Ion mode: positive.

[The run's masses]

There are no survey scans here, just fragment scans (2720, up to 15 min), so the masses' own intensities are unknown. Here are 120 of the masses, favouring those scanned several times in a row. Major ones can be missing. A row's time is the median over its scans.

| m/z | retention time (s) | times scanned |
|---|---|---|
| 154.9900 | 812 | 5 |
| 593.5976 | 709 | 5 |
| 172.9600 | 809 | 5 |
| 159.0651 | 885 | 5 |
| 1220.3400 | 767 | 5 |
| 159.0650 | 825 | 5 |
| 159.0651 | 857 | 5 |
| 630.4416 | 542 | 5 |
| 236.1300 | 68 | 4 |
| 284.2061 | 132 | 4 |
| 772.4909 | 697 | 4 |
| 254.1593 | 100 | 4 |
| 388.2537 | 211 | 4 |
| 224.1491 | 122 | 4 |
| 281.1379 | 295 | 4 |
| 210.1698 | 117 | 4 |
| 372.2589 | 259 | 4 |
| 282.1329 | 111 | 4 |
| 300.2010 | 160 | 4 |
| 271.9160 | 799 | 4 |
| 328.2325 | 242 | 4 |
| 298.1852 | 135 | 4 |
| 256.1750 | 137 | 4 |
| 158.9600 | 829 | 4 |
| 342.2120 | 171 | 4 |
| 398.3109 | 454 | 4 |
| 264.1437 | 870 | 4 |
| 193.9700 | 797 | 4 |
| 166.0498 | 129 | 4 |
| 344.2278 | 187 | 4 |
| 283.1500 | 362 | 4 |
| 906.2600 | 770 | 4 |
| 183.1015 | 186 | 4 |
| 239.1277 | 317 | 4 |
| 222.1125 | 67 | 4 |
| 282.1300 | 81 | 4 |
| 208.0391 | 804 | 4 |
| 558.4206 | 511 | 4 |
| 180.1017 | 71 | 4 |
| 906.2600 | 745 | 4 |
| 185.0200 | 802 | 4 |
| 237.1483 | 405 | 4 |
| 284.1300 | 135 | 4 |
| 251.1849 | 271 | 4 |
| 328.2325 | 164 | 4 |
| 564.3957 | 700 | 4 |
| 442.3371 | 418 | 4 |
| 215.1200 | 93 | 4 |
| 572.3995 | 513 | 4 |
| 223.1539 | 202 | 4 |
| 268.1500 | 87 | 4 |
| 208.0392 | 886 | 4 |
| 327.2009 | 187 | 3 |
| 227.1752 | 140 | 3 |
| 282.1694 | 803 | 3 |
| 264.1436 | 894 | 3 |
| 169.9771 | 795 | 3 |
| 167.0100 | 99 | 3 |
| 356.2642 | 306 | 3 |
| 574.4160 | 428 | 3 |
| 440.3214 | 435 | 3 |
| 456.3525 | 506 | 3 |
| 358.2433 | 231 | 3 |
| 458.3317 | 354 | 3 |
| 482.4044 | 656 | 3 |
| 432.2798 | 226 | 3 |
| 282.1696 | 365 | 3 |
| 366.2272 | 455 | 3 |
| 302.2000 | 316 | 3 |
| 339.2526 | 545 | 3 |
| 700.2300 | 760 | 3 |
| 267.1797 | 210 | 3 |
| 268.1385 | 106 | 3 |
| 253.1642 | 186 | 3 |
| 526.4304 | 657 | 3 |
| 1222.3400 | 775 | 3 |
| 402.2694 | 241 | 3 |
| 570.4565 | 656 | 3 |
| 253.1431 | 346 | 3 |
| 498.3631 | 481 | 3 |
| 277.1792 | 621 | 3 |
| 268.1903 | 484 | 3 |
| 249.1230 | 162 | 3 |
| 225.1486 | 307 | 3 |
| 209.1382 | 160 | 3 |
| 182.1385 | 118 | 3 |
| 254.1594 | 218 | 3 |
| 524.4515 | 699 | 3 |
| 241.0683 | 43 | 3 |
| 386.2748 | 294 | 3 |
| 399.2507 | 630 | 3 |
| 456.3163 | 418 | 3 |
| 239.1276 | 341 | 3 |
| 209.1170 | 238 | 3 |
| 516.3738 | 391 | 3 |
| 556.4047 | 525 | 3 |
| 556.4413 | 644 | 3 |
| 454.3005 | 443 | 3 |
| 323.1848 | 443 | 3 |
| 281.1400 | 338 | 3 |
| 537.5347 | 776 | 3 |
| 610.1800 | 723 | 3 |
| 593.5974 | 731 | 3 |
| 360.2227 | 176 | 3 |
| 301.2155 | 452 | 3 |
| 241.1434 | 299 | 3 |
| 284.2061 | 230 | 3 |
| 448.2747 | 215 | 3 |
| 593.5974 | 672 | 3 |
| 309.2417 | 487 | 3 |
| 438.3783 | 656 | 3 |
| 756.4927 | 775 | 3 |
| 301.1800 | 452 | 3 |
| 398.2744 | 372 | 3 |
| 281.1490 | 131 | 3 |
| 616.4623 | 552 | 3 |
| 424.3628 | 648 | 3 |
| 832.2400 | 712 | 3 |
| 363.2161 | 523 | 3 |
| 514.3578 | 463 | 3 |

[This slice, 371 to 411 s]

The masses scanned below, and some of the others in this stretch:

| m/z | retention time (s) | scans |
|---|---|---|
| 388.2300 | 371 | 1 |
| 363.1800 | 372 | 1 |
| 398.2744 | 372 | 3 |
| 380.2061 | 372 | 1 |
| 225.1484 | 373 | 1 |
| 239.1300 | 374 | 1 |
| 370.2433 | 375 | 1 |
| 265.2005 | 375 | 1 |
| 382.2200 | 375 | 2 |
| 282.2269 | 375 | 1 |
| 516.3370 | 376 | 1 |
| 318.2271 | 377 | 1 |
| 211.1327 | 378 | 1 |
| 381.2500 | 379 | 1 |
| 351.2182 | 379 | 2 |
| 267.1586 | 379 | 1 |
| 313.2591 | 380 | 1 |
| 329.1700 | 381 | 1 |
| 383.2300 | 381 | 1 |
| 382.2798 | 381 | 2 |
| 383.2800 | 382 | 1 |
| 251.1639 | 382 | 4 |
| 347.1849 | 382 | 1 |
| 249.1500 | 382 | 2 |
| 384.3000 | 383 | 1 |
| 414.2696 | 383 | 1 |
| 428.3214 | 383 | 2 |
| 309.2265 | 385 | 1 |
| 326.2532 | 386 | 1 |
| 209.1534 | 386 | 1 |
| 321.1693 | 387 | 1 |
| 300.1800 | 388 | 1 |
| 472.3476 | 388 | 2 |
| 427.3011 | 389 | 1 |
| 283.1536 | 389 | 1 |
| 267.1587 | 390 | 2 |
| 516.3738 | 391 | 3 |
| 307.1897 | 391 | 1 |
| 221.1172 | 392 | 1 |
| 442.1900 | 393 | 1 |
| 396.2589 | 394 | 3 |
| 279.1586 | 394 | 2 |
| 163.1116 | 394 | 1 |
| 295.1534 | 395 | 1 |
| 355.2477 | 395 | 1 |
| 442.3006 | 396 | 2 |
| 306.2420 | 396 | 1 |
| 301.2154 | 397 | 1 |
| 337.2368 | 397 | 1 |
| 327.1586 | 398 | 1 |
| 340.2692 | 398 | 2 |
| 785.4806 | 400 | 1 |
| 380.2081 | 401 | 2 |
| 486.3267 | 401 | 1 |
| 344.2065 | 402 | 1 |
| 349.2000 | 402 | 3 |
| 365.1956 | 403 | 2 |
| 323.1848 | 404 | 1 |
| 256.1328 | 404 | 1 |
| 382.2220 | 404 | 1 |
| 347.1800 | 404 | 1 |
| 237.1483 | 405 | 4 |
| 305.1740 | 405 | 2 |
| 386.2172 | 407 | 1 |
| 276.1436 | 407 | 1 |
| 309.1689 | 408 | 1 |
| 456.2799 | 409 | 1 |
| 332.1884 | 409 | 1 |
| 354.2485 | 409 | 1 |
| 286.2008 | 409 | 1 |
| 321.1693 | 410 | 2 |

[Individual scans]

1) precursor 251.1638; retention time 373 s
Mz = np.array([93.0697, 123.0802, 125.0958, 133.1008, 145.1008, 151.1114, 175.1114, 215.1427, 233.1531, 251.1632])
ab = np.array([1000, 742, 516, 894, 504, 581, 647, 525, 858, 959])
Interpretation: The ion is C15H23O3+. (p = 1.00).
Annotated peaks:
- 93.0697 = C7H9+
- 123.0802 = C8H11O+
- 125.0958 = C8H13O+
- 151.1114 = C10H15O+
- 175.1114 = C12H15O+ (loss of C3H8O2)
- 215.1427 = C15H19O+ (loss of 2 H2O)
- 233.1531 = C15H21O2+ (loss of H2O)
- 251.1632 = precursor

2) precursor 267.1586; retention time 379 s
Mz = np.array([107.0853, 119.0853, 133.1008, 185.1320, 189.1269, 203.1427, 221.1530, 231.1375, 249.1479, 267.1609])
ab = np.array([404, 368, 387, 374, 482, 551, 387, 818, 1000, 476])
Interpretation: The ion is C15H23O4+. (p = 1.00). Likely class: Prenol lipids.
Annotated peaks:
- 107.0853 = C8H11+
- 119.0853 = C9H11+
- 185.1320 = C14H17+
- 189.1269 = C13H17O+ (loss of C2H6O3)
- 203.1427 = C14H19O+ (loss of CH2O2 + H2O)
- 221.1530 = C14H21O2+ (loss of CH2O2)
- 231.1375 = C15H19O2+ (loss of 2 H2O)
- 249.1479 = C15H21O3+ (loss of H2O)
- 267.1609 = precursor

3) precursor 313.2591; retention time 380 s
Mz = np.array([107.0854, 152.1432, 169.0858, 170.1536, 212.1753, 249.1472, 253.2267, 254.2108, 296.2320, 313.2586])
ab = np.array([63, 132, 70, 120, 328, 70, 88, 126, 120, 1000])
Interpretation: Formula only (level 4): C16H32N4O2, [M+H]+.
Annotated peaks:
- 107.0854 = C8H11+
- 152.1432 = C10H18N+
- 170.1536 = C10H20NO+
- 212.1753 = C11H22N3O+
- 253.2267 = C15H29N2O+ (loss of CH4N2O)
- 254.2108 = C15H28NO2+ (loss of CH5N3)
- 296.2320 = C16H30N3O2+ (loss of NH3)
- 313.2586 = precursor

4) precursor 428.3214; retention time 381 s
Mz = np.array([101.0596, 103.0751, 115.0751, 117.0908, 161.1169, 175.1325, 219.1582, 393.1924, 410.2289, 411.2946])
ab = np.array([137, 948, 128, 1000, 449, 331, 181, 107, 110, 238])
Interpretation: C20H46NO8+; most likely C20H42O8 as [M+NH4]+. No structure assigned. (p = 0.95).
Annotated peaks:
- 101.0596 = C5H9O2+
- 103.0751 = C5H11O2+
- 115.0751 = C6H11O2+
- 117.0908 = C6H13O2+
- 161.1169 = C8H17O3+
- 175.1325 = C9H19O3+
- 219.1582 = C11H23O4+
- 411.2946 = C20H43O8+ (loss of NH3)

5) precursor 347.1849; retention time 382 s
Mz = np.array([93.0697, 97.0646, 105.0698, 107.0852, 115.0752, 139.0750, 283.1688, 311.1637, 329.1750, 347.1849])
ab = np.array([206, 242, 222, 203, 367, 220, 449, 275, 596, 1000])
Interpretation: The ion is C20H27O5+. (p = 1.00).
Annotated peaks:
- 93.0697 = C7H9+
- 97.0646 = C6H9O+
- 105.0698 = C8H9+
- 107.0852 = C8H11+
- 115.0752 = C6H11O2+
- 139.0750 = C8H11O2+
- 283.1688 = C19H23O2+ (loss of CH2O2 + H2O)
- 311.1637 = C20H23O3+ (loss of 2 H2O)
- 329.1750 = C20H25O4+ (loss of H2O)
- 347.1849 = precursor

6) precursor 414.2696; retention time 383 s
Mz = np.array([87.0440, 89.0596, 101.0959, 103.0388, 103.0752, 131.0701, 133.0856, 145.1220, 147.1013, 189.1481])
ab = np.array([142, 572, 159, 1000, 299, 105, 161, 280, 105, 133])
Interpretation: C18H40NO9+; most likely C18H36O9 as [M+NH4]+. No structure assigned. (p = 0.96).
Annotated peaks:
- 87.0440 = C4H7O2+
- 89.0596 = C4H9O2+
- 101.0959 = C6H13O+
- 103.0388 = C4H7O3+
- 103.0752 = C5H11O2+
- 131.0701 = C6H11O3+
- 145.1220 = C8H17O2+
- 147.1013 = C7H15O3+
- 189.1481 = C10H21O3+
Structure candidates for C18H36O9 [M+NH4]+, most likely first:
- CCCCOCCOCCOCCOCCOCCOCCOCC(=O)O (0.47)
- other (0.53)

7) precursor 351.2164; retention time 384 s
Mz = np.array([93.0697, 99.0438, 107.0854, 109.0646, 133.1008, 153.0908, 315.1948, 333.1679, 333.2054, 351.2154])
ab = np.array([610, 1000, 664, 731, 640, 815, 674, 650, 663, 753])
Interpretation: The ion is C20H31O5+. (p = 1.00).
Annotated peaks:
- 93.0697 = C7H9+
- 99.0438 = C5H7O2+
- 107.0854 = C8H11+
- 109.0646 = C7H9O+
- 153.0908 = C9H13O2+
- 315.1948 = C20H27O3+ (loss of 2 H2O)
- 333.2054 = C20H29O4+ (loss of H2O)
- 351.2154 = precursor

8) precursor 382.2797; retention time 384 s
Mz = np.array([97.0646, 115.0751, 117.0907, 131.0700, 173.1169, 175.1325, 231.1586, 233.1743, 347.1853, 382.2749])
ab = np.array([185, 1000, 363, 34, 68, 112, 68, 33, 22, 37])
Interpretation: C18H40NO7+; most likely C18H36O7 as [M+NH4]+. No structure assigned. (p = 0.99).
Annotated peaks:
- 97.0646 = C6H9O+
- 115.0751 = C6H11O2+
- 117.0907 = C6H13O2+
- 173.1169 = C9H17O3+
- 175.1325 = C9H19O3+
- 382.2749 = precursor
Structure candidates for C18H36O7 [M+NH4]+, most likely first:
- CC(O)COC(C)COC(C)COC(C)COC(C)COCC1CO1 (in silico) (0.07)
- CC(O)COC(C)COCC(C)OCC(C)OCC1COC(C)(C)O1 (0.04)
- CC(=O)COCC(C)OCC(C)OCC(C)OCC(C)OCC(C)O (in silico) (0.03)
- other (0.86)

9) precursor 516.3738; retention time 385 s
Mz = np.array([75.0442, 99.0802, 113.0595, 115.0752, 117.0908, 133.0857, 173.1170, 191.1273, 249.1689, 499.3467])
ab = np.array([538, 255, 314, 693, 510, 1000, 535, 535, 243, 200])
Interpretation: C24H54NO10+; most likely C24H50O10 as [M+NH4]+. No structure assigned. (p = 0.94).
Annotated peaks:
- 75.0442 = C3H7O2+
- 99.0802 = C6H11O+
- 113.0595 = C6H9O2+
- 115.0752 = C6H11O2+
- 117.0908 = C6H13O2+
- 173.1170 = C9H17O3+
- 191.1273 = C9H19O4+
- 249.1689 = C12H25O5+
- 499.3467 = C24H51O10+ (loss of NH3)

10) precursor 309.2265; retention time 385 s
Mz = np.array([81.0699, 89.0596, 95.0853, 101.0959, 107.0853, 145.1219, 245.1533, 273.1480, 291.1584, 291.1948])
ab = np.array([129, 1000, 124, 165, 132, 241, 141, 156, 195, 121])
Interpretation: C15H33O6+; most likely C15H32O6 as [M+H]+. No structure assigned. (p = 0.95). Likely class: Organooxygen compounds.
Annotated peaks:
- 81.0699 = C6H9+
- 89.0596 = C4H9O2+
- 95.0853 = C7H11+
- 101.0959 = C6H13O+
- 107.0853 = C8H11+
- 145.1219 = C8H17O2+

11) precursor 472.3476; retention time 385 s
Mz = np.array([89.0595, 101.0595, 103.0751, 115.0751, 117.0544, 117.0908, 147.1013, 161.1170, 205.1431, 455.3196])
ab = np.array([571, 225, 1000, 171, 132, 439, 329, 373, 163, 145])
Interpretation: C22H50NO9+; most likely C22H46O9 as [M+NH4]+. No structure assigned. (p = 0.96).
Annotated peaks:
- 89.0595 = C4H9O2+
- 101.0595 = C5H9O2+
- 103.0751 = C5H11O2+
- 115.0751 = C6H11O2+
- 117.0544 = C5H9O3+
- 117.0908 = C6H13O2+
- 147.1013 = C7H15O3+
- 161.1170 = C8H17O3+
- 205.1431 = C10H21O4+
- 455.3196 = C22H47O9+ (loss of NH3)
Structure candidates for C22H46O9 [M+NH4]+, most likely first:
- OCCCOCCCOCCCOCCCOCCCOCCCOCCOCCO (in silico) (0.09)
- CC(CO)OCC(C)OCC(C)OCC(C)OCC(C)OCC(C)OCCOCCO (in silico) (0.03)
- other (0.88)

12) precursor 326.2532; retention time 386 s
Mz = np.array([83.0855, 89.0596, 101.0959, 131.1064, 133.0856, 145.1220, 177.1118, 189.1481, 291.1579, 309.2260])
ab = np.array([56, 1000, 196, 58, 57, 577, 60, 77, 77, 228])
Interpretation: Elutes with scan 10, and together they fit one molecule, C15H32O6, as [M+H]+ there and [M+NH4]+ here. That would make the ion C15H36NO6+.
Annotated peaks:
- 83.0855 = C6H11+
- 89.0596 = C4H9O2+
- 101.0959 = C6H13O+
- 131.1064 = C7H15O2+
- 145.1220 = C8H17O2+
- 177.1118 = C8H17O4+
- 309.2260 = C15H33O6+ (loss of NH3)
Structure candidates for C15H32O6 [M+NH4]+, most likely first:
- CCCCOCCOCCOCCOCCOCCCO (in silico) (0.09)
- CCCCOCCOCCOCCOCCOCC(C)O (in silico) (0.03)
- other (0.88)

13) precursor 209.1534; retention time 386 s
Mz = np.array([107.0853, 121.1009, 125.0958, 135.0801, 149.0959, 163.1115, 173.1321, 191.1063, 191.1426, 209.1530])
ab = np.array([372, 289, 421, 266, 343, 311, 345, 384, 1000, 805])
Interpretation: The ion is C13H21O2+. (p = 1.00).
Annotated peaks:
- 107.0853 = C8H11+
- 125.0958 = C8H13O+ (loss of C5H8O)
- 135.0801 = C9H11O+ (loss of C4H10O)
- 149.0959 = C10H13O+ (loss of C3H8O)
- 163.1115 = C11H15O+ (loss of C2H6O)
- 173.1321 = C13H17+ (loss of 2 H2O)
- 191.1426 = C13H19O+ (loss of H2O)
- 209.1530 = precursor
Structure candidates for C13H20O2 [M+H]+, most likely first:
- CC(=O)C=CC12OC1(C)CCCC2(C)C (0.11)
- 3,3,5-trimethyl-4-[(E)-3-oxobut-1-enyl]cyclohexan-1-one, CC(=O)C=CC1C(C)CC(=O)CC1(C)C (0.03)
- other (0.86)

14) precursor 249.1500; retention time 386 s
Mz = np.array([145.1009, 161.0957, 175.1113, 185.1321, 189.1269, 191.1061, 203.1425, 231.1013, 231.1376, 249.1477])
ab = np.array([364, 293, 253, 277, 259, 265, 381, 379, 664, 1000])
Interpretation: The ion is C15H21O3+. (p = 0.92).
Annotated peaks:
- 161.0957 = C11H13O+ (loss of C4H8O2)
- 175.1113 = C12H15O+ (loss of C3H6O2)
- 185.1321 = C14H17+ (loss of CH2O2 + H2O)
- 189.1269 = C13H17O+ (loss of C2H4O2)
- 191.1061 = C12H15O2+ (loss of C3H6O)
- 203.1425 = C14H19O+ (loss of CH2O2)
- 231.1376 = C15H19O2+ (loss of H2O)
- 249.1477 = precursor
Structure candidates for C15H20O3 [M+H]+, most likely first:
- Damsin, C=C1C(=O)OC2C1CCC(C)C1CCC(=O)C12C (0.09)
- parthenolide, C=C1C(=O)OC2C1CCC(C)=CCCC1(C)OC21 (0.08)
- other (0.83)

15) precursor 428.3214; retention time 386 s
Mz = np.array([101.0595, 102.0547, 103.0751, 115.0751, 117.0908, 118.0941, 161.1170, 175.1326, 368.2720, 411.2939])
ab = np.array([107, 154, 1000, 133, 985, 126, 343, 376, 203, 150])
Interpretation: C20H46NO8+; most likely C20H42O8 as [M+NH4]+. No structure assigned. (p = 0.98).
Annotated peaks:
- 101.0595 = C5H9O2+
- 103.0751 = C5H11O2+
- 115.0751 = C6H11O2+
- 117.0908 = C6H13O2+
- 161.1170 = C8H17O3+
- 175.1326 = C9H19O3+
- 411.2939 = C20H43O8+ (loss of NH3)

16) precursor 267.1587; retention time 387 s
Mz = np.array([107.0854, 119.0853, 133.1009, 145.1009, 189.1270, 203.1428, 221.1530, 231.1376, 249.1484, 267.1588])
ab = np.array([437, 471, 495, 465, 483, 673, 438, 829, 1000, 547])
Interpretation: The ion is C15H23O4+. (p = 1.00).
Annotated peaks:
- 107.0854 = C8H11+
- 119.0853 = C9H11+
- 189.1270 = C13H17O+ (loss of C2H6O3)
- 203.1428 = C14H19O+ (loss of CH2O2 + H2O)
- 221.1530 = C14H21O2+ (loss of CH2O2)
- 231.1376 = C15H19O2+ (loss of 2 H2O)
- 249.1484 = C15H21O3+ (loss of H2O)
- 267.1588 = precursor

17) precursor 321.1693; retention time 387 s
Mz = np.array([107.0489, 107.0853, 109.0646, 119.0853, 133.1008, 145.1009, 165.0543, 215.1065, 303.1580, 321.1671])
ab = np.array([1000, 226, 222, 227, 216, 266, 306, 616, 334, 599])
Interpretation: The ion is C18H25O5+. (p = 0.99).
Annotated peaks:
- 107.0489 = C7H7O+
- 107.0853 = C8H11+
- 109.0646 = C7H9O+
- 119.0853 = C9H11+
- 165.0543 = C9H9O3+
- 215.1065 = C14H15O2+
- 303.1580 = C18H23O4+ (loss of H2O)
- 321.1671 = precursor

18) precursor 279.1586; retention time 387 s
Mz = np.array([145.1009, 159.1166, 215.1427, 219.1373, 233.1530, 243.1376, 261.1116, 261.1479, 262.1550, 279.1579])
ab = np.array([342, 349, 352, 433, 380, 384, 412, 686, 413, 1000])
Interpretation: The ion is C16H23O4+. (p = 1.00).
Annotated peaks:
- 215.1427 = C15H19O+ (loss of CH2O2 + H2O)
- 219.1373 = C14H19O2+ (loss of C2H4O2)
- 233.1530 = C15H21O2+ (loss of CH2O2)
- 243.1376 = C16H19O2+ (loss of 2 H2O)
- 261.1479 = C16H21O3+ (loss of H2O)
- 262.1550 = C16H22O3+•
- 279.1579 = precursor

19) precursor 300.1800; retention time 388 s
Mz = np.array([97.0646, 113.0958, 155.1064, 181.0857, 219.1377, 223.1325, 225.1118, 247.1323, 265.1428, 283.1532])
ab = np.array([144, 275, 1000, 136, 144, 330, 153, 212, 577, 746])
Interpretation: C15H26NO5+; most likely C15H22O5 as [M+NH4]+. No structure assigned. (p = 0.99).
Annotated peaks:
- 97.0646 = C6H9O+
- 113.0958 = C7H13O+
- 155.1064 = C9H15O2+
- 181.0857 = C10H13O3+
- 219.1377 = C14H19O2+
- 223.1325 = C13H19O3+ (loss of C2H7NO2)
- 225.1118 = C12H17O4+ (loss of C3H9NO)
- 247.1323 = C15H19O3+ (loss of 2 H2O + NH3)
- 265.1428 = C15H21O4+ (loss of H2O + NH3)
- 283.1532 = C15H23O5+ (loss of NH3)

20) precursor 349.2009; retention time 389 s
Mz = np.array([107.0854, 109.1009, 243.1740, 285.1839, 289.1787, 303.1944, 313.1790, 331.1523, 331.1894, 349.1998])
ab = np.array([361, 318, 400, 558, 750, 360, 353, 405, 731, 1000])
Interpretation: The ion is C20H29O5+. (p = 1.00).
Annotated peaks:
- 107.0854 = C8H11+
- 109.1009 = C8H13+
- 243.1740 = C17H23O+
- 285.1839 = C19H25O2+ (loss of CH2O2 + H2O)
- 289.1787 = C18H25O3+ (loss of C2H4O2)
- 303.1944 = C19H27O3+ (loss of CH2O2)
- 313.1790 = C20H25O3+ (loss of 2 H2O)
- 331.1894 = C20H27O4+ (loss of H2O)
- 349.1998 = precursor

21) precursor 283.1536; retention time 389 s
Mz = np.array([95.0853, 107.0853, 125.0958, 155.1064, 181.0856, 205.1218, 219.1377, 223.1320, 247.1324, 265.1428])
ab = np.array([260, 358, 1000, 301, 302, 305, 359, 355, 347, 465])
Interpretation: The ion is C15H23O5+. (p = 1.00).
Annotated peaks:
- 95.0853 = C7H11+
- 107.0853 = C8H11+
- 125.0958 = C8H13O+
- 155.1064 = C9H15O2+
- 181.0856 = C10H13O3+
- 205.1218 = C13H17O2+ (loss of C2H6O3)
- 219.1377 = C14H19O2+ (loss of CH2O2 + H2O)
- 223.1320 = C13H19O3+ (loss of C2H4O2)
- 247.1324 = C15H19O3+ (loss of 2 H2O)
- 265.1428 = C15H21O4+ (loss of H2O)

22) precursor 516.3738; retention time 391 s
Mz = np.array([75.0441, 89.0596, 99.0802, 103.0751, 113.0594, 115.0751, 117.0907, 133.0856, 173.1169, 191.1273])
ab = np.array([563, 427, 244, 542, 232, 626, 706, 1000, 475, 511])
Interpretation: C24H54NO10+; most likely C24H50O10 as [M+NH4]+. No structure assigned. (p = 0.92).
Annotated peaks:
- 75.0441 = C3H7O2+
- 89.0596 = C4H9O2+
- 99.0802 = C6H11O+
- 103.0751 = C5H11O2+
- 113.0594 = C6H9O2+
- 115.0751 = C6H11O2+
- 117.0907 = C6H13O2+
- 173.1169 = C9H17O3+
- 191.1273 = C9H19O4+

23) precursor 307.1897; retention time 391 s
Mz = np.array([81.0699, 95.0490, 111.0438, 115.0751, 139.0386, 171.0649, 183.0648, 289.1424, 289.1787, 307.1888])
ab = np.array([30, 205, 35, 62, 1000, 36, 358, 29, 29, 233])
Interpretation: Ion formula probably C18H27O4+. (p = 0.82).
Annotated peaks:
- 95.0490 = C6H7O+
- 115.0751 = C6H11O2+
- 139.0386 = C7H7O3+
- 183.0648 = C9H11O4+
- 307.1888 = precursor

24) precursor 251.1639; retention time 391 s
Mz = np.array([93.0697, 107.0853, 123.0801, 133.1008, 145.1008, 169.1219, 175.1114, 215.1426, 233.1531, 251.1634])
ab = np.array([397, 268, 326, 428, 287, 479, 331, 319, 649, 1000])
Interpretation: C15H23O3+; most likely C15H22O3 as [M+H]+. No structure assigned. (p = 0.84).
Annotated peaks:
- 93.0697 = C7H9+
- 107.0853 = C8H11+
- 123.0801 = C8H11O+
- 169.1219 = C10H17O2+ (loss of C5H6O)
- 175.1114 = C12H15O+ (loss of C3H8O2)
- 215.1426 = C15H19O+ (loss of 2 H2O)
- 233.1531 = C15H21O2+ (loss of H2O)
- 251.1634 = precursor

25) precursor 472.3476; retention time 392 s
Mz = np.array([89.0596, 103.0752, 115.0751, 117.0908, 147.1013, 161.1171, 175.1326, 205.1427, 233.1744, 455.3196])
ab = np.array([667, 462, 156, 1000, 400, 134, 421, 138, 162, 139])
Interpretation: C22H50NO9+; most likely C22H46O9 as [M+NH4]+. No structure assigned. (p = 0.97). Likely class: Organooxygen compounds.
Annotated peaks:
- 89.0596 = C4H9O2+
- 103.0752 = C5H11O2+
- 115.0751 = C6H11O2+
- 117.0908 = C6H13O2+
- 147.1013 = C7H15O3+
- 161.1171 = C8H17O3+
- 175.1326 = C9H19O3+
- 205.1427 = C10H21O4+
- 233.1744 = C12H25O4+
- 455.3196 = C22H47O9+ (loss of NH3)
Structure candidates for C22H46O9 [M+NH4]+, most likely first:
- OCCCOCCCOCCCOCCCOCCCOCCCOCCOCCO (in silico) (0.09)
- CC(CO)OCC(C)OCC(C)OCC(C)OCC(C)OCC(C)OCCOCCO (in silico) (0.03)
- other (0.88)

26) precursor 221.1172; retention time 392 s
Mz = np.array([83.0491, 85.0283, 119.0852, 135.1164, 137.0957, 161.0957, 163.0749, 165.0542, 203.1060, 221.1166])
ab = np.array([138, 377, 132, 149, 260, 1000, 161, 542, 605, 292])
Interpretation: The ion is C13H17O3+. (p = 1.00).
Annotated peaks:
- 83.0491 = C5H7O+
- 85.0283 = C4H5O2+
- 119.0852 = C9H11+
- 135.1164 = C10H15+ (loss of C3H2O3)
- 137.0957 = C9H13O+ (loss of C4H4O2)
- 161.0957 = C11H13O+ (loss of C2H4O2)
- 163.0749 = C10H11O2+ (loss of C3H6O)
- 165.0542 = C9H9O3+ (loss of C4H8)
- 203.1060 = C13H15O2+ (loss of H2O)
- 221.1166 = precursor

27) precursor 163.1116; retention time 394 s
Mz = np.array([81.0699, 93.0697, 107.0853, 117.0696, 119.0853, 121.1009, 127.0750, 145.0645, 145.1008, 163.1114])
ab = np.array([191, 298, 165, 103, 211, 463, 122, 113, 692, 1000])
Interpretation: The ion is C11H15O+. (p = 1.00).
Annotated peaks:
- 81.0699 = C6H9+ (loss of C5H6O)
- 93.0697 = C7H9+ (loss of C4H6O)
- 107.0853 = C8H11+ (loss of C3H4O)
- 117.0696 = C9H9+ (loss of C2H6O)
- 119.0853 = C9H11+ (loss of C2H4O)
- 163.1114 = precursor

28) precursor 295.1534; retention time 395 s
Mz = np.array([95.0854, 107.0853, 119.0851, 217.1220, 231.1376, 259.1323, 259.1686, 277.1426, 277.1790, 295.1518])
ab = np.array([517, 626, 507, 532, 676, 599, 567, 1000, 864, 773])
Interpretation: The ion is C16H23O5+. (p = 0.99).
Annotated peaks:
- 95.0854 = C7H11+
- 107.0853 = C8H11+
- 119.0851 = C9H11+
- 217.1220 = C14H17O2+ (loss of C2H6O3)
- 231.1376 = C15H19O2+ (loss of CH2O2 + H2O)
- 259.1323 = C16H19O3+ (loss of 2 H2O)
- 277.1426 = C16H21O4+ (loss of H2O)
- 295.1518 = precursor

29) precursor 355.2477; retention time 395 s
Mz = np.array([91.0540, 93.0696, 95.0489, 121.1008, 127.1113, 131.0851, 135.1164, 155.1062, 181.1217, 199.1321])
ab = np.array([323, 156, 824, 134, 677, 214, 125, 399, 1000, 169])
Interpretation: Ion formula probably C20H35O5+. (p = 0.59).
Annotated peaks:
- 91.0540 = C7H7+
- 93.0696 = C7H9+
- 95.0489 = C6H7O+
- 127.1113 = C8H15O+
- 131.0851 = C10H11+
- 135.1164 = C10H15+
- 155.1062 = C9H15O2+
- 181.1217 = C11H17O2+
- 199.1321 = C11H19O3+

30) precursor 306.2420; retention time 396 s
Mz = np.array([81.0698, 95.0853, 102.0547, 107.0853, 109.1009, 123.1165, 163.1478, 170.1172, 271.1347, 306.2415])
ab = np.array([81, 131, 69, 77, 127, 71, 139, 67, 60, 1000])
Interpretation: The ion is C19H32NO2+. (p = 0.99).
Annotated peaks:
- 81.0698 = C6H9+
- 95.0853 = C7H11+
- 102.0547 = C4H8NO2+
- 107.0853 = C8H11+
- 109.1009 = C8H13+
- 123.1165 = C9H15+
- 163.1478 = C12H19+
- 170.1172 = C9H16NO2+
- 306.2415 = precursor

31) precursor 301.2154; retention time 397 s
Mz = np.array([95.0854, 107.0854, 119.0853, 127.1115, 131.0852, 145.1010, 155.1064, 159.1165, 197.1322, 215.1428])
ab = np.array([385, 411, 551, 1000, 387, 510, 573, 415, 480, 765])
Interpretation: The ion is C20H29O2+. (p = 0.99).
Annotated peaks:
- 95.0854 = C7H11+
- 107.0854 = C8H11+
- 119.0853 = C9H11+
- 127.1115 = C8H15O+
- 131.0852 = C10H11+
- 155.1064 = C9H15O2+
- 197.1322 = C15H17+
- 215.1428 = C15H19O+ (loss of C5H10O)

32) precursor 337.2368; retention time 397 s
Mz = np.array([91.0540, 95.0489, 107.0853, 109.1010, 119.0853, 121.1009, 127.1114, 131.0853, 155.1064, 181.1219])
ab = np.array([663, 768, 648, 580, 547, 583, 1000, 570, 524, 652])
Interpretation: The ion is C20H33O4+. (p = 1.00).
Annotated peaks:
- 91.0540 = C7H7+
- 95.0489 = C6H7O+
- 107.0853 = C8H11+
- 109.1010 = C8H13+
- 119.0853 = C9H11+
- 127.1114 = C8H15O+
- 131.0853 = C10H11+
- 155.1064 = C9H15O2+
- 181.1219 = C11H17O2+

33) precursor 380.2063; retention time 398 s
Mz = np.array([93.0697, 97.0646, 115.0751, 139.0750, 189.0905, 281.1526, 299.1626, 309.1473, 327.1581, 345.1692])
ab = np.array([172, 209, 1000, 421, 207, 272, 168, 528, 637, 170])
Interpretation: C20H30NO6+; most likely C20H26O6 as [M+NH4]+. No structure assigned. (p = 0.90).
Annotated peaks:
- 93.0697 = C7H9+
- 97.0646 = C6H9O+
- 115.0751 = C6H11O2+
- 139.0750 = C8H11O2+
- 189.0905 = C12H13O2+
- 281.1526 = C19H21O2+
- 299.1626 = C19H23O3+
- 309.1473 = C20H21O3+
- 327.1581 = C20H23O4+ (loss of 2 H2O + NH3)
- 345.1692 = C20H25O5+ (loss of H2O + NH3)
Structure candidates for C20H26O6 [M+NH4]+, most likely first:
- Enmein, C=C1C(=O)C23CC1CCC2C12COC(O)C1C(C)(C)C(O)CC2OC3=O (0.18)
- CC1CC2OC(=O)C3(C)C(=O)CCC(C)(C23)C1(O)CCC1C=COC1=O (0.04)
- other (0.78)

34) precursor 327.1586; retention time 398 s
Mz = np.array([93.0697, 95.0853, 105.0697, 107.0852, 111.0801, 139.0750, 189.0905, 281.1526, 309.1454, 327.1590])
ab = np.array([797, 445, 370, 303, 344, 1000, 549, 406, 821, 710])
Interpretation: The ion is C20H23O4+. (p = 0.99).
Annotated peaks:
- 93.0697 = C7H9+
- 95.0853 = C7H11+
- 105.0697 = C8H9+
- 107.0852 = C8H11+
- 111.0801 = C7H11O+
- 139.0750 = C8H11O2+
- 189.0905 = C12H13O2+
- 281.1526 = C19H21O2+ (loss of CH2O2)
- 327.1590 = precursor

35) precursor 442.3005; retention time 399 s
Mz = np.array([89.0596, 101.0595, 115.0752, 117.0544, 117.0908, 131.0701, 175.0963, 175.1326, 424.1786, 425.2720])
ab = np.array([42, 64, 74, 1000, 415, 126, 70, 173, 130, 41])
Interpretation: C20H44NO9+; most likely C20H40O9 as [M+NH4]+. No structure assigned. (p = 0.97).
Annotated peaks:
- 89.0596 = C4H9O2+
- 101.0595 = C5H9O2+
- 115.0752 = C6H11O2+
- 117.0544 = C5H9O3+
- 117.0908 = C6H13O2+
- 131.0701 = C6H11O3+
- 175.0963 = C8H15O4+
- 175.1326 = C9H19O3+

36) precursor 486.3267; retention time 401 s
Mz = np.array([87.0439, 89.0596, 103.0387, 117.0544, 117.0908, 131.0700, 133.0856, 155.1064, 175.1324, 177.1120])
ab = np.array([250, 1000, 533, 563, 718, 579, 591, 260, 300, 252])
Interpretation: C22H48NO10+; most likely C22H44O10 as [M+NH4]+. No structure assigned. (p = 0.94).
Annotated peaks:
- 87.0439 = C4H7O2+
- 89.0596 = C4H9O2+
- 103.0387 = C4H7O3+
- 117.0544 = C5H9O3+
- 117.0908 = C6H13O2+
- 131.0700 = C6H11O3+
- 155.1064 = C9H15O2+
- 175.1324 = C9H19O3+
- 177.1120 = C8H17O4+

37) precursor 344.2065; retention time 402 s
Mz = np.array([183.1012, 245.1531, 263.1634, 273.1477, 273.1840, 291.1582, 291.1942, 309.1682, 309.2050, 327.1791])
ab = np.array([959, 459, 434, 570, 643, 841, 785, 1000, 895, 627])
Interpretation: C17H30NO6+; most likely C17H26O6 as [M+NH4]+. No structure assigned. (p = 0.88).
Annotated peaks:
- 183.1012 = C10H15O3+
- 245.1531 = C16H21O2+
- 263.1634 = C16H23O3+
- 273.1477 = C17H21O3+
- 291.1582 = C17H23O4+ (loss of 2 H2O + NH3)
- 309.1682 = C17H25O5+ (loss of H2O + NH3)
- 327.1791 = C17H27O6+ (loss of NH3)

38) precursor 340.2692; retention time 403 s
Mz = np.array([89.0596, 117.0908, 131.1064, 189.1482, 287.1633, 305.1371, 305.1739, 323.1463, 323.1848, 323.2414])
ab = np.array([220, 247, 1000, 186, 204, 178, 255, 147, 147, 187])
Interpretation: C16H38NO6+; most likely C16H34O6 as [M+NH4]+. No structure assigned. (p = 0.93).
Annotated peaks:
- 89.0596 = C4H9O2+
- 117.0908 = C6H13O2+
- 131.1064 = C7H15O2+
- 323.2414 = C16H35O6+ (loss of NH3)
Structure candidates for C16H34O6 [M+NH4]+, most likely first:
- CCCOCCOCCOCCCOCCOCCOCC (0.04)
- COCC(C)OCC(C)OCC(C)OCC(C)OCC(C)O (0.04)
- CCCOCCOCCOCCOCCOCCOCCC (0.03)
- other (0.89)

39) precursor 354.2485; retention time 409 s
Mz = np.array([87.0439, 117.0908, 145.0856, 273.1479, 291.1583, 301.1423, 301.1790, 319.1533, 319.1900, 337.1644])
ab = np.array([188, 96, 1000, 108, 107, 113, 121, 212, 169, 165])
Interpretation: C16H36NO7+; most likely C16H32O7 as [M+NH4]+. No structure assigned. (p = 0.90).
Annotated peaks:
- 87.0439 = C4H7O2+
- 117.0908 = C6H13O2+

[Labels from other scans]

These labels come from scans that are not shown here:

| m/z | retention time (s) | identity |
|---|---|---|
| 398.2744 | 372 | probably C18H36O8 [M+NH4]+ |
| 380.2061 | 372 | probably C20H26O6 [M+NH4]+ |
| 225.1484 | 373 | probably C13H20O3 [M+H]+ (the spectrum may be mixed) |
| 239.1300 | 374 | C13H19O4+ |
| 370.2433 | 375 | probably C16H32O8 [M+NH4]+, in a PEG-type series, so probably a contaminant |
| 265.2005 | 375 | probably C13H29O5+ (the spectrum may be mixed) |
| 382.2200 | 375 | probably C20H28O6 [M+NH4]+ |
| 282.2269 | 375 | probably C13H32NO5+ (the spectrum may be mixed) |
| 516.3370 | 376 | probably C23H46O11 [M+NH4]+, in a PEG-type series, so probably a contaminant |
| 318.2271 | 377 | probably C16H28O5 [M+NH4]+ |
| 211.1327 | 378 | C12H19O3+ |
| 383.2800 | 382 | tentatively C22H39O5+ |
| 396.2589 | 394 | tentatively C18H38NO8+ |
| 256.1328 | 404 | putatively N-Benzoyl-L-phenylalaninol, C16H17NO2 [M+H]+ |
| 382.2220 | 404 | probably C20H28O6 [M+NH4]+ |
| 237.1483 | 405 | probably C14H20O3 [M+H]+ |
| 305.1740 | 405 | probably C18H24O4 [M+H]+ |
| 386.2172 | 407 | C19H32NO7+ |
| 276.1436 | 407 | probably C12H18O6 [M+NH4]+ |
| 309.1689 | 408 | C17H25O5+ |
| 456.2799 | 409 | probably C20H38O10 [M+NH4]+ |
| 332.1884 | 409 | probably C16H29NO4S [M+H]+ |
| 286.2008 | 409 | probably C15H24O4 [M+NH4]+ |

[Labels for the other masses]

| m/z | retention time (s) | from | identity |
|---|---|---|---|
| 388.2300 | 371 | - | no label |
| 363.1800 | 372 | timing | probably [M+H]+ of the molecule that gives 380.2061 (C20H26O6) |
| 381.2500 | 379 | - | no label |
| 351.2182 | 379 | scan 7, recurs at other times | C20H31O5+ (perhaps background, or a peak's tail) |
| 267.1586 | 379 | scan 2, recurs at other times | C15H23O4+ (perhaps background, or a peak's tail) |
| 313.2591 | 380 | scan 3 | probably C16H32N4O2 [M+H]+ |
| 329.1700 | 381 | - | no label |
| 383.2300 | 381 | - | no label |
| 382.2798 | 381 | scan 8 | probably C18H36O7 [M+NH4]+ |
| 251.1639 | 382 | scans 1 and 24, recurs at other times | probably C15H22O3 [M+H]+ (perhaps background, or a peak's tail) |
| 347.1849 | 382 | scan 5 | C20H27O5+ |
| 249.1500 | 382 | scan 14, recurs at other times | C15H21O3+ (perhaps background, or a peak's tail) |
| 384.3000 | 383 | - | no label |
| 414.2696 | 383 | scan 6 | probably C18H36O9 [M+NH4]+, in a PEG-type series, so probably a contaminant |
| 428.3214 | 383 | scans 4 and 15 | probably C20H42O8 [M+NH4]+ |
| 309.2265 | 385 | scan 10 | probably C15H32O6 [M+H]+ |
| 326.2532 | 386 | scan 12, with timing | probably [M+NH4]+ of the molecule that gives 309.2265 (C15H32O6) |
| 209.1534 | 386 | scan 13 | C13H21O2+ |
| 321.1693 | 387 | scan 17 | C18H25O5+ |
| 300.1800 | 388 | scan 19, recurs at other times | probably C15H22O5 [M+NH4]+ (perhaps background, or a peak's tail) |
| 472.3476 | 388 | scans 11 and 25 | probably C22H46O9 [M+NH4]+ |
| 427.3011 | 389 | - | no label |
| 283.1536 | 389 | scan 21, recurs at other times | C15H23O5+ (perhaps background, or a peak's tail) |
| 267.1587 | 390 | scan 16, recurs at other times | C15H23O4+ (perhaps background, or a peak's tail) |
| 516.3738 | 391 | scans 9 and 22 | probably C24H50O10 [M+NH4]+ |
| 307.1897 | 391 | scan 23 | tentatively C18H27O4+ |
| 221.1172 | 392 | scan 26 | C13H17O3+ |
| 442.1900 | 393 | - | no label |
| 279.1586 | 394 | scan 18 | C16H23O4+ |
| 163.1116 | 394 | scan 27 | C11H15O+ |
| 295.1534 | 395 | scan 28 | C16H23O5+ |
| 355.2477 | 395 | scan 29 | tentatively C20H35O5+ |
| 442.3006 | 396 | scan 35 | probably C20H40O9 [M+NH4]+ |
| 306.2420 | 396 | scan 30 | C19H32NO2+ |
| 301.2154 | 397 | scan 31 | C20H29O2+ |
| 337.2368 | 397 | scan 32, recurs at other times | C20H33O4+ (perhaps background, or a peak's tail) |
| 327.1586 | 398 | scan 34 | C20H23O4+ |
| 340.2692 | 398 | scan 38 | probably C16H34O6 [M+NH4]+ |
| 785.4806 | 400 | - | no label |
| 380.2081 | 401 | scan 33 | probably C20H26O6 [M+NH4]+ |
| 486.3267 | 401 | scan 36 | probably C22H44O10 [M+NH4]+ |
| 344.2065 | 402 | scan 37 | probably C17H26O6 [M+NH4]+ |
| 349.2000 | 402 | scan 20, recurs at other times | C20H29O5+ (perhaps background, or a peak's tail) |
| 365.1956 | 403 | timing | probably [M+H]+ of the molecule that gives 382.2220 (C20H28O6) |
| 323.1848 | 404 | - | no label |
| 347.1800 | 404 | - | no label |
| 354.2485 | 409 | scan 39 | probably C16H32O7 [M+NH4]+ |
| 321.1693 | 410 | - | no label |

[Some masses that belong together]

- At 372 s, 2 masses probably come from one molecule, C20H26O6: 380.2061 [M+NH4]+ and 363.1800 [M+H]+.
- At 385 s, 2 masses probably come from one molecule, C15H32O6: 309.2265 [M+H]+ and 326.2532 [M+NH4]+.
- At 404 s, 2 masses probably come from one molecule, C20H28O6: 382.2220 [M+NH4]+ and 365.1956 [M+H]+.